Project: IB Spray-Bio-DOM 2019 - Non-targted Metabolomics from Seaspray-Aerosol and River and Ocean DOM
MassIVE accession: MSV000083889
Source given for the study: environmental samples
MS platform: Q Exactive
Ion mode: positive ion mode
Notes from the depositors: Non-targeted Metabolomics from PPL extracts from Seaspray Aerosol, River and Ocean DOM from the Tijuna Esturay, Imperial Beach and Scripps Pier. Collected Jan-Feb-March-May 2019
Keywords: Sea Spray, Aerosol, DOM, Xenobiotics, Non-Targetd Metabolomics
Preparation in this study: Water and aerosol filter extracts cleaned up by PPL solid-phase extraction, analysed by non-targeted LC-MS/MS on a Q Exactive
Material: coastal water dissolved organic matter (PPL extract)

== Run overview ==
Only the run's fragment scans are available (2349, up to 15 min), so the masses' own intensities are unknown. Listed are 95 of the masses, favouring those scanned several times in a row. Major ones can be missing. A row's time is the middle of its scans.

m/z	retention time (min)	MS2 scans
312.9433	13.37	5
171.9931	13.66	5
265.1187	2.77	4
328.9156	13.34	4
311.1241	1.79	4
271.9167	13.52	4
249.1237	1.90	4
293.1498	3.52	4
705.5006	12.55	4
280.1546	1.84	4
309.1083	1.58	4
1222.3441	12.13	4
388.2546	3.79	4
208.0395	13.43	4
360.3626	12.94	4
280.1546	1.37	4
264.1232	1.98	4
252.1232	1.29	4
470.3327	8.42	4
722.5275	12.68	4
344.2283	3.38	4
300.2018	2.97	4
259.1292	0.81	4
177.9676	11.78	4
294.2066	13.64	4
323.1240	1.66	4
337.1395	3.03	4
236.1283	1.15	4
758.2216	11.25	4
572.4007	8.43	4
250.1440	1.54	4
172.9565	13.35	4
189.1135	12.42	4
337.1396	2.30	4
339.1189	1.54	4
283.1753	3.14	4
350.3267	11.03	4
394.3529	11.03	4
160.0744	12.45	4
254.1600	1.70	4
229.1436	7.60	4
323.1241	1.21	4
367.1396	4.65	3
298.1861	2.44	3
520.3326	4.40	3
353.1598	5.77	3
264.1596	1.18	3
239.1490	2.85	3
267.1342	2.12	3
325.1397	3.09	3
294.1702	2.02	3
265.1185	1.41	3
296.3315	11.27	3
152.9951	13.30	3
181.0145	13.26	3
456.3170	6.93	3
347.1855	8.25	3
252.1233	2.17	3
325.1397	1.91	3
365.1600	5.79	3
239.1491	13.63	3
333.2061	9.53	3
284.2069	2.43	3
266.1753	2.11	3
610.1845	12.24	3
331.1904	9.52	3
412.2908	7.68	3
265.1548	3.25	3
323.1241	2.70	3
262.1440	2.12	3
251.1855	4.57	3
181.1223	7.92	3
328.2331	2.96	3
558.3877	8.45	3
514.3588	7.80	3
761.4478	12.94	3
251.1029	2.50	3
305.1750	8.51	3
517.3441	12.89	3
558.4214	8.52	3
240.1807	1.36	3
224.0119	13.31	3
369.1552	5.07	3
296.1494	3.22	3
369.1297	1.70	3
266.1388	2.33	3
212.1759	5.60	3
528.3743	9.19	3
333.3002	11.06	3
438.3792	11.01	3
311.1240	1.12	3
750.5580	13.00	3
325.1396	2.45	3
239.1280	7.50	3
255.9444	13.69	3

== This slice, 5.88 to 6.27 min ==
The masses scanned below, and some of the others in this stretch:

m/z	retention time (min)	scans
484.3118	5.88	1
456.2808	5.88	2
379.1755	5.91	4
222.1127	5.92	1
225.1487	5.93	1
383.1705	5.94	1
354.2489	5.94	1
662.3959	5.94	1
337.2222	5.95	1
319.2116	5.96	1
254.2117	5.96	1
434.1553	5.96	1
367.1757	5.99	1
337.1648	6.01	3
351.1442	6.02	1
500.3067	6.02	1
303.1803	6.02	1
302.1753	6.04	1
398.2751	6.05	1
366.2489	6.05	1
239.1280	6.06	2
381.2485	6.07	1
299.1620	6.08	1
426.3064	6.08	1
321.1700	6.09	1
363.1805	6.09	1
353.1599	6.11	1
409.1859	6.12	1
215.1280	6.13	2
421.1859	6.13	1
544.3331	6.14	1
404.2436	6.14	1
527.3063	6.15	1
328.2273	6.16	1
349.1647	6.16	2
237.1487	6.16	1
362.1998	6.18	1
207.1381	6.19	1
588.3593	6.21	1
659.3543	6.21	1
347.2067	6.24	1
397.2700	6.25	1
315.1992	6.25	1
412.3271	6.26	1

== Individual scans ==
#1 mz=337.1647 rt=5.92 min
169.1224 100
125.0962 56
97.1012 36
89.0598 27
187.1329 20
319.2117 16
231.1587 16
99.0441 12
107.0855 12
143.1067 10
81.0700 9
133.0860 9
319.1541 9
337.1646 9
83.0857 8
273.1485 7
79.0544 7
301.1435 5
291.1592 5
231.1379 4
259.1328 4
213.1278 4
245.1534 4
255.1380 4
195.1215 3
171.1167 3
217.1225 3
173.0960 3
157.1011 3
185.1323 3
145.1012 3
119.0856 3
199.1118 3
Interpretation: The ion is C18H25O6+.
Peak formulas, by exact mass: m/z 79.0544 C6H7+; m/z 81.0700 C6H9+; m/z 83.0857 C6H11+; m/z 89.0598 C4H9O2+; m/z 97.1012 C7H13+; m/z 99.0441 C5H7O2+; m/z 107.0855 C8H11+; m/z 125.0962 C8H13O+; m/z 133.0860 C6H13O3+; m/z 143.1067 C8H15O2+; m/z 169.1224 C10H17O2+; m/z 187.1329 C10H19O3+; m/z 231.1379 C15H19O2+; m/z 273.1485 C17H21O3+ loss of CH2O2 + H2O; m/z 291.1592 C17H23O4+ loss of CH2O2; m/z 301.1435 C18H21O4+ loss of 2 H2O; m/z 319.1541 C18H23O5+ loss of H2O; m/z 337.1646 precursor

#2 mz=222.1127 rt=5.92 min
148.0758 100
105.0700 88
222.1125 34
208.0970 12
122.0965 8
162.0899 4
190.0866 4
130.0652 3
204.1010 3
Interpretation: Ion C12H16NO3+, likely [M+H]+ of C12H15NO3; structure open.
Candidates for C12H15NO3 [M+H]+, with the chance of each: 0.18 methyl 3-oxo-3-(2-phenylethylamino)propanoate, COC(=O)CC(=O)NCCc1ccccc1; 0.04 O=C(O)CCC(=O)NCCc1ccccc1; 0.78 not listed
Peak formulas, by exact mass: m/z 105.0700 C8H9+; m/z 122.0965 C8H12N+; m/z 148.0758 C9H10NO+ loss of C3H6O2; m/z 208.0970 C11H14NO3+ loss of CH2; m/z 222.1125 precursor

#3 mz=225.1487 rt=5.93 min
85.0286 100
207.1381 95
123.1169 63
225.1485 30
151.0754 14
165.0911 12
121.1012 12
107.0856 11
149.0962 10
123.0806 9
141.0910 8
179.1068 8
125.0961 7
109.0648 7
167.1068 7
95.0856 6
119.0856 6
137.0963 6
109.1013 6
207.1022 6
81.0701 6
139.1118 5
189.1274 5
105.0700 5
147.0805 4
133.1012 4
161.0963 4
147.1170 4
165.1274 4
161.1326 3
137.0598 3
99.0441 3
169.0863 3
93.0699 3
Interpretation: The ion is C13H21O3+.
Peak formulas, by exact mass: m/z 81.0701 C6H9+; m/z 85.0286 C4H5O2+; m/z 95.0856 C7H11+; m/z 105.0700 C8H9+; m/z 107.0856 C8H11+; m/z 109.0648 C7H9O+; m/z 109.1013 C8H13+; m/z 119.0856 C9H11+; m/z 121.1012 C9H13+; m/z 123.0806 C8H11O+; m/z 123.1169 C9H15+; m/z 125.0961 C8H13O+; m/z 133.1012 C10H13+ loss of C3H8O3; m/z 137.0963 C9H13O+ loss of C4H8O2; m/z 139.1118 C9H15O+ loss of C4H6O2; m/z 141.0910 C8H13O2+ loss of C5H8O; m/z 147.0805 C10H11O+; m/z 149.0962 C10H13O+ loss of C3H8O2; m/z 151.0754 C9H11O2+ loss of C4H10O; m/z 161.0963 C11H13O+; m/z 165.0911 C10H13O2+ loss of C3H8O; m/z 167.1068 C10H15O2+ loss of C3H6O; m/z 179.1068 C11H15O2+ loss of C2H6O; m/z 189.1274 C13H17O+ loss of 2 H2O; m/z 207.1381 C13H19O2+ loss of H2O; m/z 225.1485 precursor

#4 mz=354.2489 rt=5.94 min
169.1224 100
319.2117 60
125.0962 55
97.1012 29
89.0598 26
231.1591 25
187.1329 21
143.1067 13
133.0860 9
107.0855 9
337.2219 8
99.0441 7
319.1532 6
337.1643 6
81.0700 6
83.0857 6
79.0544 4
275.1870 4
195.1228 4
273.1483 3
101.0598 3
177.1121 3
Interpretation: Ion C16H36NO7+, likely [M+NH4]+ of C16H32O7; structure open.
Peak formulas, by exact mass: m/z 79.0544 C6H7+; m/z 81.0700 C6H9+; m/z 83.0857 C6H11+; m/z 89.0598 C4H9O2+; m/z 97.1012 C7H13+; m/z 99.0441 C5H7O2+; m/z 107.0855 C8H11+; m/z 125.0962 C8H13O+; m/z 133.0860 C6H13O3+; m/z 143.1067 C8H15O2+; m/z 169.1224 C10H17O2+; m/z 187.1329 C10H19O3+; m/z 319.2117 C16H31O6+ loss of H2O + NH3; m/z 337.2219 C16H33O7+ loss of NH3

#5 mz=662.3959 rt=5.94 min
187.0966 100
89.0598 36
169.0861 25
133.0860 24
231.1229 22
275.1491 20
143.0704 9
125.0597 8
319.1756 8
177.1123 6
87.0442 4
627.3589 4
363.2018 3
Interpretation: Ion C29H60NO15+, likely [M+NH4]+ of C29H56O15; structure open.
Candidates for C29H56O15 [M+NH4]+, with the chance of each: 0.06 O=C(O)CCCCCC(=O)OCCOCCOCCOCCOCCOCCOCCOCCOCCOCCOCCO (in silico); 0.04 O=C(CCCCCC(=O)OCCOCCOCCOCCOCCOCCO)OCCOCCOCCOCCOCCO (in silico); 0.90 not listed
Peak formulas, by exact mass: m/z 89.0598 C4H9O2+; m/z 125.0597 C7H9O2+; m/z 133.0860 C6H13O3+; m/z 143.0704 C7H11O3+; m/z 169.0861 C9H13O3+; m/z 177.1123 C8H17O4+; m/z 187.0966 C9H15O4+; m/z 231.1229 C11H19O5+; m/z 275.1491 C13H23O6+; m/z 319.1756 C15H27O7+

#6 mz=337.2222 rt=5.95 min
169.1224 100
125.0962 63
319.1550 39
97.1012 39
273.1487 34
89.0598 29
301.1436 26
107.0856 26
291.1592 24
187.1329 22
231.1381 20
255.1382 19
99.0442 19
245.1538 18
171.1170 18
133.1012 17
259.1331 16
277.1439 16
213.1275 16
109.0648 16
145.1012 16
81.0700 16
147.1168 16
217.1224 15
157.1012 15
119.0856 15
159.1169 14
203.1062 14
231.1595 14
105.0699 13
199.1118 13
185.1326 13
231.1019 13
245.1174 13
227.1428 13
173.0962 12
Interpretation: Appears at about the same time as scan 4, and the two masses fit one molecule, C16H32O7, as [M+NH4]+ there and [M+H]+ here. That would make the ion C16H33O7+.
Peak formulas, by exact mass: m/z 81.0700 C6H9+; m/z 89.0598 C4H9O2+; m/z 97.1012 C7H13+; m/z 99.0442 C5H7O2+; m/z 105.0699 C8H9+; m/z 107.0856 C8H11+; m/z 109.0648 C7H9O+; m/z 119.0856 C9H11+; m/z 125.0962 C8H13O+; m/z 133.1012 C10H13+; m/z 145.1012 C11H13+; m/z 147.1168 C11H15+; m/z 157.1012 C12H13+; m/z 159.1169 C12H15+; m/z 169.1224 C10H17O2+; m/z 171.1170 C13H15+; m/z 173.0962 C12H13O+; m/z 185.1326 C14H17+; m/z 187.1329 C10H19O3+; m/z 231.1595 C12H23O4+

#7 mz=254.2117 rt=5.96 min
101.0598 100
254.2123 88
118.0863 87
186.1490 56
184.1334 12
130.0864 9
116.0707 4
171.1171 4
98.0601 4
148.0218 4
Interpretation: The ion is C15H28NO2+.
Peak formulas, by exact mass: m/z 101.0598 C5H9O2+; m/z 116.0707 C5H10NO2+; m/z 118.0863 C5H12NO2+; m/z 130.0864 C6H12NO2+; m/z 184.1334 C10H18NO2+ loss of C5H10; m/z 186.1490 C10H20NO2+ loss of C5H8; m/z 254.2123 precursor

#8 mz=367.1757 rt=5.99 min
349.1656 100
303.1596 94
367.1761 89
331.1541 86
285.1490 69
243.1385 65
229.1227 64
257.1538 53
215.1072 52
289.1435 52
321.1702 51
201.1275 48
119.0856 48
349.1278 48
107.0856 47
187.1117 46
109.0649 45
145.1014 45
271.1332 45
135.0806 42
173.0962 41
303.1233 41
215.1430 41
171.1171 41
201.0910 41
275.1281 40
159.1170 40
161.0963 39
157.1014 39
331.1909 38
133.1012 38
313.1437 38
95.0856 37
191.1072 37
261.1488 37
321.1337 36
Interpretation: The ion is C19H27O7+.
Peak formulas, by exact mass: m/z 95.0856 C7H11+; m/z 107.0856 C8H11+; m/z 109.0649 C7H9O+; m/z 119.0856 C9H11+; m/z 133.1012 C10H13+; m/z 135.0806 C9H11O+; m/z 145.1014 C11H13+; m/z 157.1014 C12H13+; m/z 159.1170 C12H15+; m/z 161.0963 C11H13O+; m/z 171.1171 C13H15+; m/z 173.0962 C12H13O+; m/z 187.1117 C13H15O+; m/z 191.1072 C12H15O2+; m/z 201.0910 C13H13O2+; m/z 201.1275 C14H17O+; m/z 215.1072 C14H15O2+; m/z 215.1430 C15H19O+; m/z 229.1227 C15H17O2+; m/z 243.1385 C16H19O2+; m/z 257.1538 C17H21O2+; m/z 261.1488 C16H21O3+; m/z 271.1332 C17H19O3+; m/z 275.1281 C16H19O4+ loss of C3H8O3; m/z 285.1490 C18H21O3+; m/z 289.1435 C17H21O4+ loss of C2H6O3; m/z 303.1233 C17H19O5+; m/z 303.1596 C18H23O4+ loss of CH2O2 + H2O; m/z 313.1437 C19H21O4+ loss of 3 H2O; m/z 321.1337 C17H21O6+ loss of C2H6O; m/z 321.1702 C18H25O5+ loss of CH2O2; m/z 331.1541 C19H23O5+ loss of 2 H2O; m/z 349.1656 C19H25O6+ loss of H2O; m/z 367.1761 precursor

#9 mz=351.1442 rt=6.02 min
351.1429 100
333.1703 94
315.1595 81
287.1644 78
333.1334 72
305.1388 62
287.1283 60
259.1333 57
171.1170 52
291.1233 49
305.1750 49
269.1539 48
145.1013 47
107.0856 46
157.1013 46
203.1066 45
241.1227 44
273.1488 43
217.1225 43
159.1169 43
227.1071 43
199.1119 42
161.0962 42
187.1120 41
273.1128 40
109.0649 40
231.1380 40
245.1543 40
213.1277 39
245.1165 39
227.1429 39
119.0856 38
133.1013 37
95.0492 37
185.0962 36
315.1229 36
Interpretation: Ion C18H23O7+, likely [M+H]+ of C18H22O7; structure open.
Peak formulas, by exact mass: m/z 95.0492 C6H7O+; m/z 107.0856 C8H11+; m/z 109.0649 C7H9O+; m/z 119.0856 C9H11+; m/z 133.1013 C10H13+; m/z 145.1013 C11H13+; m/z 157.1013 C12H13+; m/z 159.1169 C12H15+; m/z 161.0962 C11H13O+; m/z 171.1170 C13H15+; m/z 185.0962 C13H13O+; m/z 187.1120 C13H15O+; m/z 199.1119 C14H15O+; m/z 203.1066 C13H15O2+; m/z 213.1277 C15H17O+; m/z 217.1225 C14H17O2+; m/z 227.1071 C15H15O2+; m/z 227.1429 C16H19O+; m/z 231.1380 C15H19O2+; m/z 241.1227 C16H17O2+; m/z 245.1165 C15H17O3+; m/z 245.1543 C16H21O2+; m/z 259.1333 C16H19O3+ loss of C2H4O4; m/z 273.1128 C16H17O4+ loss of C2H6O3; m/z 273.1488 C17H21O3+ loss of CH2O4; m/z 287.1283 C17H19O4+ loss of CH2O2 + H2O; m/z 291.1233 C16H19O5+ loss of C2H4O2; m/z 305.1388 C17H21O5+ loss of CH2O2; m/z 315.1229 C18H19O5+ loss of 2 H2O; m/z 333.1334 C18H21O6+ loss of H2O; m/z 351.1429 precursor

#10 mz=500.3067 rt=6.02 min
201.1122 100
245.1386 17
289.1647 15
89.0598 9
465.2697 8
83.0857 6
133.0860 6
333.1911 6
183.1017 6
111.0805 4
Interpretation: Ion C22H46NO11+, likely [M+NH4]+ of C22H42O11; structure open.
Peak formulas, by exact mass: m/z 83.0857 C6H11+; m/z 89.0598 C4H9O2+; m/z 133.0860 C6H13O3+; m/z 183.1017 C10H15O3+; m/z 201.1122 C10H17O4+; m/z 245.1386 C12H21O5+; m/z 465.2697 C22H41O10+ loss of H2O + NH3

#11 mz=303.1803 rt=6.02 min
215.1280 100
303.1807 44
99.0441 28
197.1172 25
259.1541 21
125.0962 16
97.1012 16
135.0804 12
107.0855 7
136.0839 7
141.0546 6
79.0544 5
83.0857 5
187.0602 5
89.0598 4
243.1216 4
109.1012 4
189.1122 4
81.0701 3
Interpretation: Ion C15H27O6+, likely [M+H]+ of C15H26O6; structure open.
Candidates for C15H26O6 [M+H]+, with the chance of each: 0.17 O=C1CCCCCCCC(=O)OCCOCCOCCO1 (in silico); 0.83 not listed
Peak formulas, by exact mass: m/z 79.0544 C6H7+; m/z 83.0857 C6H11+; m/z 89.0598 C4H9O2+; m/z 97.1012 C7H13+; m/z 99.0441 C5H7O2+; m/z 107.0855 C8H11+; m/z 109.1012 C8H13+; m/z 125.0962 C8H13O+; m/z 135.0804 C9H11O+; m/z 141.0546 C7H9O3+; m/z 187.0602 C8H11O5+; m/z 189.1122 C9H17O4+; m/z 197.1172 C11H17O3+; m/z 215.1280 C11H19O4+ loss of C4H8O2; m/z 259.1541 C13H23O5+ loss of C2H4O; m/z 303.1807 precursor

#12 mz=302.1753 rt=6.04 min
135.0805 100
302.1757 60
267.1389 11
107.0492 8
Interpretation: The ion is C18H24NO3+.
Peak formulas, by exact mass: m/z 107.0492 C7H7O+; m/z 135.0805 C9H11O+; m/z 267.1389 C18H19O2+ loss of H2O + NH3; m/z 302.1757 precursor

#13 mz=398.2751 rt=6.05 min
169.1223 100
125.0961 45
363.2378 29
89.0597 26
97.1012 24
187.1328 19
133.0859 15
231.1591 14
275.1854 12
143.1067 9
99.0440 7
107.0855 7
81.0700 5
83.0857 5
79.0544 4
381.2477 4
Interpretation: Ion C18H40NO8+, likely [M+NH4]+ of C18H36O8; structure open.
Peak formulas, by exact mass: m/z 81.0700 C6H9+; m/z 83.0857 C6H11+; m/z 89.0597 C4H9O2+; m/z 97.1012 C7H13+; m/z 99.0440 C5H7O2+; m/z 107.0855 C8H11+; m/z 125.0961 C8H13O+; m/z 133.0859 C6H13O3+; m/z 143.1067 C8H15O2+; m/z 169.1223 C10H17O2+; m/z 187.1328 C10H19O3+; m/z 363.2378 C18H35O7+ loss of H2O + NH3

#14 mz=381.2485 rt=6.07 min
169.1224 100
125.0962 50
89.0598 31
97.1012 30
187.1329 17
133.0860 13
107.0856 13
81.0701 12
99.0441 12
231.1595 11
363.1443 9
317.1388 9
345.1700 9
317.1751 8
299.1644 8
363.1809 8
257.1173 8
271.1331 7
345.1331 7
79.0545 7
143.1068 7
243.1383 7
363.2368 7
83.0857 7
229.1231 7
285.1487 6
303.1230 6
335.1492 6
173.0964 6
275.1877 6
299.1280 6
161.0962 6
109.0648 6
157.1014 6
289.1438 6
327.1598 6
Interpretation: Comes out with scan 13, and the two masses fit one molecule, C18H36O8, as [M+NH4]+ there and [M+H]+ here. So this ion is probably C18H37O8+.
Peak formulas, by exact mass: m/z 79.0545 C6H7+; m/z 81.0701 C6H9+; m/z 83.0857 C6H11+; m/z 89.0598 C4H9O2+; m/z 97.1012 C7H13+; m/z 99.0441 C5H7O2+; m/z 107.0856 C8H11+; m/z 109.0648 C7H9O+; m/z 125.0962 C8H13O+; m/z 133.0860 C6H13O3+; m/z 143.1068 C8H15O2+; m/z 157.1014 C12H13+; m/z 161.0962 C11H13O+; m/z 169.1224 C10H17O2+; m/z 173.0964 C12H13O+; m/z 187.1329 C10H19O3+; m/z 231.1595 C12H23O4+

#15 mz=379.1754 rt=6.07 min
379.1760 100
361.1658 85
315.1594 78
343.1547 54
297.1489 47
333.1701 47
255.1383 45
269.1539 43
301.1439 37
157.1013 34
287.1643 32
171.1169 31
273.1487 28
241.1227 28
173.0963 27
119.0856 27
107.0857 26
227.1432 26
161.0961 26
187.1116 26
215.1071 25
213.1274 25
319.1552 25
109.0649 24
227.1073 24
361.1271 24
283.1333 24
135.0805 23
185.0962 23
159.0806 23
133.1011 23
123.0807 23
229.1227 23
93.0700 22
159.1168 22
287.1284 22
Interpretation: Ion C20H27O7+, likely [M+H]+ of C20H26O7; structure open.
Peak formulas, by exact mass: m/z 93.0700 C7H9+; m/z 107.0857 C8H11+; m/z 109.0649 C7H9O+; m/z 119.0856 C9H11+; m/z 123.0807 C8H11O+; m/z 133.1011 C10H13+; m/z 135.0805 C9H11O+; m/z 157.1013 C12H13+; m/z 159.0806 C11H11O+; m/z 159.1168 C12H15+; m/z 161.0961 C11H13O+; m/z 171.1169 C13H15+; m/z 173.0963 C12H13O+; m/z 185.0962 C13H13O+; m/z 187.1116 C13H15O+; m/z 213.1274 C15H17O+; m/z 215.1071 C14H15O2+; m/z 227.1073 C15H15O2+; m/z 227.1432 C16H19O+; m/z 229.1227 C15H17O2+; m/z 241.1227 C16H17O2+; m/z 255.1383 C17H19O2+; m/z 269.1539 C18H21O2+; m/z 273.1487 C17H21O3+; m/z 283.1333 C18H19O3+; m/z 287.1284 C17H19O4+ loss of C3H8O3; m/z 287.1643 C18H23O3+ loss of C2H4O4; m/z 297.1489 C19H21O3+; m/z 301.1439 C18H21O4+ loss of C2H6O3; m/z 315.1594 C19H23O4+ loss of CH2O2 + H2O; m/z 319.1552 C18H23O5+ loss of C2H4O2; m/z 333.1701 C19H25O5+ loss of CH2O2; m/z 343.1547 C20H23O5+ loss of 2 H2O; m/z 361.1658 C20H25O6+ loss of H2O; m/z 379.1760 precursor

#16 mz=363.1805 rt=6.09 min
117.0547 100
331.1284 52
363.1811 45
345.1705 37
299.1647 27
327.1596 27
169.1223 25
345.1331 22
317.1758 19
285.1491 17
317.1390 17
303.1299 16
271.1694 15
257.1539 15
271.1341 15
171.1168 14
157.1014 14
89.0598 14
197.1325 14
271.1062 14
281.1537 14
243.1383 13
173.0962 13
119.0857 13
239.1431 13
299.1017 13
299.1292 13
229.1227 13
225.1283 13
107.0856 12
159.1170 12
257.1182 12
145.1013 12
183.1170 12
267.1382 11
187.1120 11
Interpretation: Ion C20H27O6+, likely [M+H]+ of C20H26O6; structure open.
Peak formulas, by exact mass: m/z 89.0598 C4H9O2+; m/z 107.0856 C8H11+; m/z 117.0547 C5H9O3+; m/z 119.0857 C9H11+; m/z 145.1013 C11H13+; m/z 157.1014 C12H13+; m/z 159.1170 C12H15+; m/z 169.1223 C10H17O2+; m/z 171.1168 C13H15+; m/z 173.0962 C12H13O+; m/z 183.1170 C14H15+; m/z 187.1120 C13H15O+; m/z 197.1325 C15H17+; m/z 225.1283 C16H17O+; m/z 229.1227 C15H17O2+; m/z 239.1431 C17H19O+; m/z 243.1383 C16H19O2+; m/z 257.1182 C16H17O3+; m/z 257.1539 C17H21O2+; m/z 267.1382 C18H19O2+; m/z 271.1341 C17H19O3+ loss of C3H8O3; m/z 271.1694 C18H23O2+ loss of C2H4O4; m/z 281.1537 C19H21O2+; m/z 285.1491 C18H21O3+ loss of C2H6O3; m/z 299.1647 C19H23O3+ loss of CH2O2 + H2O; m/z 317.1390 C18H21O5+ loss of C2H6O; m/z 317.1758 C19H25O4+ loss of CH2O2; m/z 327.1596 C20H23O4+ loss of 2 H2O; m/z 345.1705 C20H25O5+ loss of H2O; m/z 363.1811 precursor

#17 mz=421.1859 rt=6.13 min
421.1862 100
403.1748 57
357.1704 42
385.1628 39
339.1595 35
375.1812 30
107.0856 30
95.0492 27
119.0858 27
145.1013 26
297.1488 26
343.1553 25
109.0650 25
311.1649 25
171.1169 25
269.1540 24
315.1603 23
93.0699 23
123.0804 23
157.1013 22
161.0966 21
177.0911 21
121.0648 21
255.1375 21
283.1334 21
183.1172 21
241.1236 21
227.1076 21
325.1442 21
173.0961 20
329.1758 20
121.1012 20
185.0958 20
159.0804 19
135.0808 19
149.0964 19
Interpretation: Ion C22H29O8+, likely [M+H]+ of C22H28O8; structure open.
Peak formulas, by exact mass: m/z 93.0699 C7H9+; m/z 95.0492 C6H7O+; m/z 107.0856 C8H11+; m/z 109.0650 C7H9O+; m/z 119.0858 C9H11+; m/z 121.0648 C8H9O+; m/z 121.1012 C9H13+; m/z 123.0804 C8H11O+; m/z 135.0808 C9H11O+; m/z 145.1013 C11H13+; m/z 149.0964 C10H13O+; m/z 157.1013 C12H13+; m/z 159.0804 C11H11O+; m/z 161.0966 C11H13O+; m/z 171.1169 C13H15+; m/z 173.0961 C12H13O+; m/z 177.0911 C11H13O2+; m/z 183.1172 C14H15+; m/z 185.0958 C13H13O+; m/z 227.1076 C15H15O2+; m/z 255.1375 C17H19O2+; m/z 269.1540 C18H21O2+; m/z 283.1334 C18H19O3+; m/z 297.1488 C19H21O3+; m/z 311.1649 C20H23O3+; m/z 315.1603 C19H23O4+; m/z 325.1442 C20H21O4+; m/z 329.1758 C20H25O4+ loss of C2H4O4; m/z 339.1595 C21H23O4+; m/z 343.1553 C20H23O5+ loss of C2H6O3; m/z 357.1704 C21H25O5+ loss of CH2O2 + H2O; m/z 375.1812 C21H27O6+ loss of CH2O2; m/z 403.1748 C22H27O7+ loss of H2O; m/z 421.1862 precursor

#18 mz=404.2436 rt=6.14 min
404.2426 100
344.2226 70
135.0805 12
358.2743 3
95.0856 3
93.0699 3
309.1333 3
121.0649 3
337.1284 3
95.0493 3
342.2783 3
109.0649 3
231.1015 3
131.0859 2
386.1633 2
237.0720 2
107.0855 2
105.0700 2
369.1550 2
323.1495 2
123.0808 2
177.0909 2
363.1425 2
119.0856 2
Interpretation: Ion C23H34NO5+, likely [M+H]+ of C23H33NO5; structure open.
Peak formulas, by exact mass: m/z 93.0699 C7H9+; m/z 95.0493 C6H7O+; m/z 95.0856 C7H11+; m/z 121.0649 C8H9O+; m/z 135.0805 C9H11O+; m/z 344.2226 C21H30NO3+ loss of C2H4O2; m/z 404.2426 precursor

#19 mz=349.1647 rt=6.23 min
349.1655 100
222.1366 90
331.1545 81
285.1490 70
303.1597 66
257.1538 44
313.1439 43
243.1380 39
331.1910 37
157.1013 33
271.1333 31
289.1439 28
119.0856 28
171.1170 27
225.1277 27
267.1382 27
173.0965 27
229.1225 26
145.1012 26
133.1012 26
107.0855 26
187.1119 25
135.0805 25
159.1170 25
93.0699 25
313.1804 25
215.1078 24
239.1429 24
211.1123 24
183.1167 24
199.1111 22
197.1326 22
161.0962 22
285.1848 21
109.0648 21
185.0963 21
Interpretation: Ion C19H25O6+, likely [M+H]+ of C19H24O6; structure open.
Peak formulas, by exact mass: m/z 93.0699 C7H9+; m/z 107.0855 C8H11+; m/z 109.0648 C7H9O+; m/z 119.0856 C9H11+; m/z 133.1012 C10H13+; m/z 135.0805 C9H11O+; m/z 145.1012 C11H13+; m/z 157.1013 C12H13+; m/z 159.1170 C12H15+; m/z 161.0962 C11H13O+; m/z 171.1170 C13H15+; m/z 173.0965 C12H13O+; m/z 183.1167 C14H15+; m/z 185.0963 C13H13O+; m/z 187.1119 C13H15O+; m/z 197.1326 C15H17+; m/z 199.1111 C14H15O+; m/z 211.1123 C15H15O+; m/z 215.1078 C14H15O2+; m/z 225.1277 C16H17O+; m/z 229.1225 C15H17O2+; m/z 239.1429 C17H19O+; m/z 243.1380 C16H19O2+; m/z 257.1538 C17H21O2+ loss of C2H4O4; m/z 267.1382 C18H19O2+; m/z 271.1333 C17H19O3+ loss of C2H6O3; m/z 285.1490 C18H21O3+ loss of CH2O2 + H2O; m/z 289.1439 C17H21O4+ loss of C2H4O2; m/z 303.1597 C18H23O4+ loss of CH2O2; m/z 313.1439 C19H21O4+ loss of 2 H2O; m/z 331.1545 C19H23O5+ loss of H2O; m/z 349.1655 precursor

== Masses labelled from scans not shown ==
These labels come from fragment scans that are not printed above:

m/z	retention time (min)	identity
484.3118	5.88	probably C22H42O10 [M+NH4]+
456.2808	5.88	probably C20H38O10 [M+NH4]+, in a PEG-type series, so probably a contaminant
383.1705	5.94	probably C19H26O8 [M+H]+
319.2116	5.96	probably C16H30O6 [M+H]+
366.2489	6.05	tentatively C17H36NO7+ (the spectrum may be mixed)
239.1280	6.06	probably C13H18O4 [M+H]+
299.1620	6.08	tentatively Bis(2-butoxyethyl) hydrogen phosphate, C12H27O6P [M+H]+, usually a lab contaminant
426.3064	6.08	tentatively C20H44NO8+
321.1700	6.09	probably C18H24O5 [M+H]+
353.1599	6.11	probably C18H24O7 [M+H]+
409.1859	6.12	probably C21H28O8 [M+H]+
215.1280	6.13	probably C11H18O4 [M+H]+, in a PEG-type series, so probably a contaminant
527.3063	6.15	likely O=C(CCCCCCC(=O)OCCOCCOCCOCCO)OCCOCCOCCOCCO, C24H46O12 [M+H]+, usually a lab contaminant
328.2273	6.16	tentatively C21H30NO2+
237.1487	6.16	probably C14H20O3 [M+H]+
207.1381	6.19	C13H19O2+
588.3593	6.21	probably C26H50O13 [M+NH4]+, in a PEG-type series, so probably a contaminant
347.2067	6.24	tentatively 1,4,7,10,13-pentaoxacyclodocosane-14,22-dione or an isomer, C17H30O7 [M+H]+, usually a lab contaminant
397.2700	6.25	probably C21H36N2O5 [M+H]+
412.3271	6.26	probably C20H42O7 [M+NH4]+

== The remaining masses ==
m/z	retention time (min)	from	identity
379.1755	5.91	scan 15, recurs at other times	probably C20H26O7 [M+H]+ (perhaps background, or a peak's tail)
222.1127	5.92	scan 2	probably C12H15NO3 [M+H]+
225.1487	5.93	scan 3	C13H21O3+
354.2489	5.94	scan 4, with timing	probably [M+NH4]+ of the molecule that gives 337.2222 (C16H32O7)
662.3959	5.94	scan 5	probably C29H56O15 [M+NH4]+, in a PEG-type series, so probably a contaminant
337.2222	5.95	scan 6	probably C16H32O7 [M+H]+
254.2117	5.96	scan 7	C15H28NO2+
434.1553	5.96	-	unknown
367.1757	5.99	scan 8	C19H27O7+
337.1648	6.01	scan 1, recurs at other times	C18H25O6+ (perhaps background, or a peak's tail)
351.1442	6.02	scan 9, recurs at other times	probably C18H22O7 [M+H]+ (perhaps background, or a peak's tail)
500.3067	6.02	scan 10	probably C22H42O11 [M+NH4]+, in a PEG-type series, so probably a contaminant
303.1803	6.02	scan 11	probably C15H26O6 [M+H]+, in a PEG-type series, so probably a contaminant
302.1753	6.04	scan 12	C18H24NO3+
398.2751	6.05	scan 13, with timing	probably [M+NH4]+ of the molecule that gives 381.2485 (C18H36O8)
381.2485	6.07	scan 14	probably C18H36O8 [M+H]+
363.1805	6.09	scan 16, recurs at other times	probably C20H26O6 [M+H]+ (perhaps background, or a peak's tail)
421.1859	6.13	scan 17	probably C22H28O8 [M+H]+
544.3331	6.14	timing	probably [M+NH4]+ of the molecule that gives 527.3063 (likely O=C(CCCCCCC(=O)OCCOCCOCCOCCO)OCCOCCOCCOCCO), usually a lab contaminant
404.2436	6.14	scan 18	probably C23H33NO5 [M+H]+
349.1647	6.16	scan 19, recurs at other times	probably C19H24O6 [M+H]+ (perhaps background, or a peak's tail)
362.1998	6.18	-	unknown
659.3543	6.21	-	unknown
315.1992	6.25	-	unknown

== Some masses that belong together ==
- At 5.95 min, 2 masses probably come from one molecule, C16H32O7: 337.2222 [M+H]+ and 354.2489 [M+NH4]+.
- At 6.07 min, 2 masses probably come from one molecule, C18H36O8: 381.2485 [M+H]+ and 398.2751 [M+NH4]+.
- At 6.15 min, 2 masses probably come from one molecule, likely O=C(CCCCCCC(=O)OCCOCCOCCOCCO)OCCOCCOCCOCCO (C24H46O12), usually a lab contaminant: 527.3063 [M+H]+ and 544.3331 [M+NH4]+.